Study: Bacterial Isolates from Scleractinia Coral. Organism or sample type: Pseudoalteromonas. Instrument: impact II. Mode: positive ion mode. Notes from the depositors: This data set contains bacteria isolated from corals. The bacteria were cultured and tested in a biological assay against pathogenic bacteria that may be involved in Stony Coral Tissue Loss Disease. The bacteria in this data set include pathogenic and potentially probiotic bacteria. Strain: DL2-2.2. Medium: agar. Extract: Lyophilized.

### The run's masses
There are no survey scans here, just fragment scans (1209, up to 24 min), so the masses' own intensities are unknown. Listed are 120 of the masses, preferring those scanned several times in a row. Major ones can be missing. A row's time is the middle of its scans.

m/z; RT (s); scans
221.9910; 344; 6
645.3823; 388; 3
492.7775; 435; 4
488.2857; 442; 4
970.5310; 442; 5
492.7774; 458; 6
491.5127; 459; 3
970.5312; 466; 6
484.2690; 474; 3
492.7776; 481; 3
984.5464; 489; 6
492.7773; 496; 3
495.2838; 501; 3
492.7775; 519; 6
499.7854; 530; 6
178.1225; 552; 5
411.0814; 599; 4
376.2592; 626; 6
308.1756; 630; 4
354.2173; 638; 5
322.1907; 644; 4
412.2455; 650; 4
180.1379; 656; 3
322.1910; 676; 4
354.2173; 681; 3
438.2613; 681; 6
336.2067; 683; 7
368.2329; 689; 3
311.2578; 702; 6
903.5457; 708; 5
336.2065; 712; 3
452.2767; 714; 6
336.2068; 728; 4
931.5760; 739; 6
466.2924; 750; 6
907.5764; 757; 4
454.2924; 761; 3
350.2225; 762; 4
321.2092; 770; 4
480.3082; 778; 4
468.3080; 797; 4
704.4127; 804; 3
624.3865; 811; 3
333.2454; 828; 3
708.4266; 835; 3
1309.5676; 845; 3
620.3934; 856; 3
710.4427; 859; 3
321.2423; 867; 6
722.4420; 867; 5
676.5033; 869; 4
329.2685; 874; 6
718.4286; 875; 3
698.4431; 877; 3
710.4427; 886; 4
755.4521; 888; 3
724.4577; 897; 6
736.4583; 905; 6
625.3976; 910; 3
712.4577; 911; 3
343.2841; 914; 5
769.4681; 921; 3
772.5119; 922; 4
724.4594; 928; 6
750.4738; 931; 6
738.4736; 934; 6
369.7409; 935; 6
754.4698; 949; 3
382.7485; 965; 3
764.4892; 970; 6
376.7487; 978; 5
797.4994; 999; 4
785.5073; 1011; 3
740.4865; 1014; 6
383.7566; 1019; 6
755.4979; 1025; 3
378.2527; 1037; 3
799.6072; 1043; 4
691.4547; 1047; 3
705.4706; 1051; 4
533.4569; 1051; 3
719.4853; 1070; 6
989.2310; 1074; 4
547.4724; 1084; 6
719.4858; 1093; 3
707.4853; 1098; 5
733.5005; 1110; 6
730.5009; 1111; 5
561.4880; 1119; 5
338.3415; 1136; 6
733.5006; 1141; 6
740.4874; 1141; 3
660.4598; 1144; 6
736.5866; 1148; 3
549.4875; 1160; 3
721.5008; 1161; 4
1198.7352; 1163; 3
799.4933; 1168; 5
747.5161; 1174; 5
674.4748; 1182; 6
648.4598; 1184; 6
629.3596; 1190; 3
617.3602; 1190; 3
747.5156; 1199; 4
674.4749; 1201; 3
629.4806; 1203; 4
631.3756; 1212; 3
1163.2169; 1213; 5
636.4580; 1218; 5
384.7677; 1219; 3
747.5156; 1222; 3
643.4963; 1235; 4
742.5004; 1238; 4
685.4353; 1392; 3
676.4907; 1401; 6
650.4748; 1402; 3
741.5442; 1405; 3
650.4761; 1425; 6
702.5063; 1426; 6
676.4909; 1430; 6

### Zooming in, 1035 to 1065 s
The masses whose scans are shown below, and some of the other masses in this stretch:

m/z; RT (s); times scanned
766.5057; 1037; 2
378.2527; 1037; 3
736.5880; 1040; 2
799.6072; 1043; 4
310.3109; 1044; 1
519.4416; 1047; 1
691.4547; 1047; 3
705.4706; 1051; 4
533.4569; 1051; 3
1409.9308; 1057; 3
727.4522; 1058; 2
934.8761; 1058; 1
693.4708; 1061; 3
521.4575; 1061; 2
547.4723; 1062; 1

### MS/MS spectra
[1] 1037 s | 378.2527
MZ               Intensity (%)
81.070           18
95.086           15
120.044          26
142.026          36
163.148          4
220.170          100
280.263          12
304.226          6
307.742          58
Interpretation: Fragments with one fitting formula: 95.086 C7H11+, 81.070 C6H9+.

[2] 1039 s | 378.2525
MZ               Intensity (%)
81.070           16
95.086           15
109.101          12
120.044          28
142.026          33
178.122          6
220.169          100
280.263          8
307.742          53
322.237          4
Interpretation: Fragments with one fitting formula: 109.101 C8H13+, 95.086 C7H11+, 81.070 C6H9+.

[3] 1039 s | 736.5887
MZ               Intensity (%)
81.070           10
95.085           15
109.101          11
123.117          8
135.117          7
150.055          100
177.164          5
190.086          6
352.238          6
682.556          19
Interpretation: Mass differences fit 3 H2O to 682.556. Fragments with one fitting formula: 135.117 C10H15+, 123.117 C9H15+, 109.101 C8H13+, 95.085 C7H11+, 81.070 C6H9+. Ranked ion formulas (unconfirmed): C47H78NO5+, score 0.33.

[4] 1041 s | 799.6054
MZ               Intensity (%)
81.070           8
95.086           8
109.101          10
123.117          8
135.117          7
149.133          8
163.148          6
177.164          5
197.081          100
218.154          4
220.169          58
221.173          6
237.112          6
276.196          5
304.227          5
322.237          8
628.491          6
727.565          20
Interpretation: Fragments with one fitting formula: 163.148 C12H19+, 149.133 C11H17+, 135.117 C10H15+, 123.117 C9H15+, 109.101 C8H13+, 95.086 C7H11+, 81.070 C6H9+.

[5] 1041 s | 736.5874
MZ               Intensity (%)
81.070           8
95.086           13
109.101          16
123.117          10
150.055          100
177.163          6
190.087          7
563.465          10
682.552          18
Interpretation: Fragments with one fitting formula: 123.117 C9H15+, 109.101 C8H13+, 95.086 C7H11+, 81.070 C6H9+.

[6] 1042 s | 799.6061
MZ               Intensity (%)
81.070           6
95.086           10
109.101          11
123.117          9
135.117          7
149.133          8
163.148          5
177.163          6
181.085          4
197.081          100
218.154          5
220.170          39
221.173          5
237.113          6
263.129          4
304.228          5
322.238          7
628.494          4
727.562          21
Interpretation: Fragments with one fitting formula: 163.148 C12H19+, 149.133 C11H17+, 135.117 C10H15+, 123.117 C9H15+, 109.101 C8H13+, 95.086 C7H11+, 81.070 C6H9+.

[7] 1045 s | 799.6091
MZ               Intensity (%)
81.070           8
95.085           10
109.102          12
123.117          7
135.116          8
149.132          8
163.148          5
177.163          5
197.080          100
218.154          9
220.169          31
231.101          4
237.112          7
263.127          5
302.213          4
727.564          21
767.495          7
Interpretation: Fragments with one fitting formula: 149.132 C11H17+, 135.116 C10H15+, 123.117 C9H15+, 109.102 C8H13+, 95.085 C7H11+, 81.070 C6H9+.

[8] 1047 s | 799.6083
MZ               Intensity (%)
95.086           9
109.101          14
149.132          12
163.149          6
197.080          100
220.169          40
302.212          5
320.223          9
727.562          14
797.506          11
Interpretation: Fragments with one fitting formula: 149.132 C11H17+, 109.101 C8H13+, 95.086 C7H11+.

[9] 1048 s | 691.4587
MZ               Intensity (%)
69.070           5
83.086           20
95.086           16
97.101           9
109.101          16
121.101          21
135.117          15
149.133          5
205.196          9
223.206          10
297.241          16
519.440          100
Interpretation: Fragments with one fitting formula: 135.117 C10H15+, 121.101 C9H13+, 109.101 C8H13+, 97.101 C7H13+, 95.086 C7H11+, 83.086 C6H11+. Ranked ion formulas (unconfirmed): C43H63O7+, score 0.11.

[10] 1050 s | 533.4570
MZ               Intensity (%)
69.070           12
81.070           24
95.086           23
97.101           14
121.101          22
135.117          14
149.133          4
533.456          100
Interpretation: Best ion formula, uncertain: C34H61O4+. Confidence 0.61.
Annotated peaks:
  69.070 C5H9+
  81.070 C6H9+
  95.086 C7H11+
  97.101 C7H13+
  121.101 C9H13+
  135.117 C10H15+
  149.133 C11H17+
  533.456 C34H61O4+ (precursor)

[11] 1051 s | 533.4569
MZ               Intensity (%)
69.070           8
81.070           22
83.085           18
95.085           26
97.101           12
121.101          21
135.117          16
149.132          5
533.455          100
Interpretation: Likely formula C34H62O5 ([M+H-H2O]+, ion C34H61O4+). Confidence 0.85.
Annotated peaks:
  69.070 C5H9+
  81.070 C6H9+
  83.085 C6H11+
  95.085 C7H11+
  97.101 C7H13+
  121.101 C9H13+
  135.117 C10H15+
  149.132 C11H17+
  533.455 C34H61O4+ (precursor)

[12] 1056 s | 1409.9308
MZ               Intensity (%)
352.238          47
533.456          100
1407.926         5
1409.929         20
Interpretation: Best ion formula, uncertain: C74H139O20P2+. Another ion of the same compound would help confirm this. Much of the strong signal is not assigned to this ion.

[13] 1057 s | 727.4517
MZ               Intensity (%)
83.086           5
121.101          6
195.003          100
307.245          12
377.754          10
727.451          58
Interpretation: Best ion formula, uncertain: C37H69NaO10P+.
Annotated peaks:
  83.086 C6H11+
  121.101 C9H13+
  195.003 C3H9NaO6P+
  727.451 C37H69NaO10P+ (precursor)

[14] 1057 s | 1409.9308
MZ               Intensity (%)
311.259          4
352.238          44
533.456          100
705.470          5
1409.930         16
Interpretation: Best ion formula, uncertain: C74H139O20P2+. Another ion of the same compound would help confirm this. Much of the strong signal is not assigned to this ion.

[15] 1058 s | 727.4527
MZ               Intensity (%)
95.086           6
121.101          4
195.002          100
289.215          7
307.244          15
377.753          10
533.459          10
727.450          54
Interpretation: Best ion formula, uncertain: C37H69NaO10P+.
Annotated peaks:
  95.086 C7H11+
  121.101 C9H13+
  195.002 C3H9NaO6P+
  289.215 C19H29O2+
  727.450 C37H69NaO10P+ (precursor)

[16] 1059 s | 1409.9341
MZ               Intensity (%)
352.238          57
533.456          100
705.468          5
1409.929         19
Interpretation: Best ion formula, uncertain: C74H139O20P2+. Another ion of the same compound would help confirm this. Much of the strong signal is not assigned to this ion.

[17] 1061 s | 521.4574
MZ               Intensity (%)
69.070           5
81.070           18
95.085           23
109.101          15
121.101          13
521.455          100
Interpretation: Ranked ion formulas (unconfirmed): C33H61O4+, score 0.63. If C33H61O4+: peaks explained: 121.101 C9H13+, 109.101 C8H13+, 95.085 C7H11+, 81.070 C6H9+, 69.070 C5H9+.

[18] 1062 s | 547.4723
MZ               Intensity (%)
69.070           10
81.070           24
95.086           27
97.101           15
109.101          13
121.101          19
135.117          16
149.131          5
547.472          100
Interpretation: The ion is C35H63O4+. This scan alone may not settle the call. Confidence 0.92.
Annotated peaks:
  69.070 C5H9+
  81.070 C6H9+
  95.086 C7H11+
  97.101 C7H13+
  109.101 C8H13+
  121.101 C9H13+
  135.117 C10H15+
  149.131 C11H17+
  547.472 C35H63O4+ (precursor)

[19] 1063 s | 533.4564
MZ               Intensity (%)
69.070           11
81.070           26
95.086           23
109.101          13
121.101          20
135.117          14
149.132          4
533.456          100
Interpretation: Best ion formula, uncertain: C34H61O4+. Confidence 0.61.
Annotated peaks:
  69.070 C5H9+
  81.070 C6H9+
  95.086 C7H11+
  109.101 C8H13+
  121.101 C9H13+
  135.117 C10H15+
  149.132 C11H17+
  533.456 C34H61O4+ (precursor)

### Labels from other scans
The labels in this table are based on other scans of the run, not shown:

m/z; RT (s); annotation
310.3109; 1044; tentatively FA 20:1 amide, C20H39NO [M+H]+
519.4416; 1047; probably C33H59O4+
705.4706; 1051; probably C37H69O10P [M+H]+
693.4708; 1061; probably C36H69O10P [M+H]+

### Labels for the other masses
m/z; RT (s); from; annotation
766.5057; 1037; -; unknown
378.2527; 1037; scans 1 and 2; unknown
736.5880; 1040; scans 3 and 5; unknown
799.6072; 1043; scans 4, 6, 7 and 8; unknown
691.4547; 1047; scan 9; unknown
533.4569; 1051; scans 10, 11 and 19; probably C34H62O5 [M+H-H2O]+
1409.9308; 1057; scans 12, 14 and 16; tentatively C74H139O20P2+ (the spectrum may be mixed)
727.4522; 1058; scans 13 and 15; tentatively C37H69NaO10P+
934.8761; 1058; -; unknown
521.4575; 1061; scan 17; unknown
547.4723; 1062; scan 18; probably C35H63O4+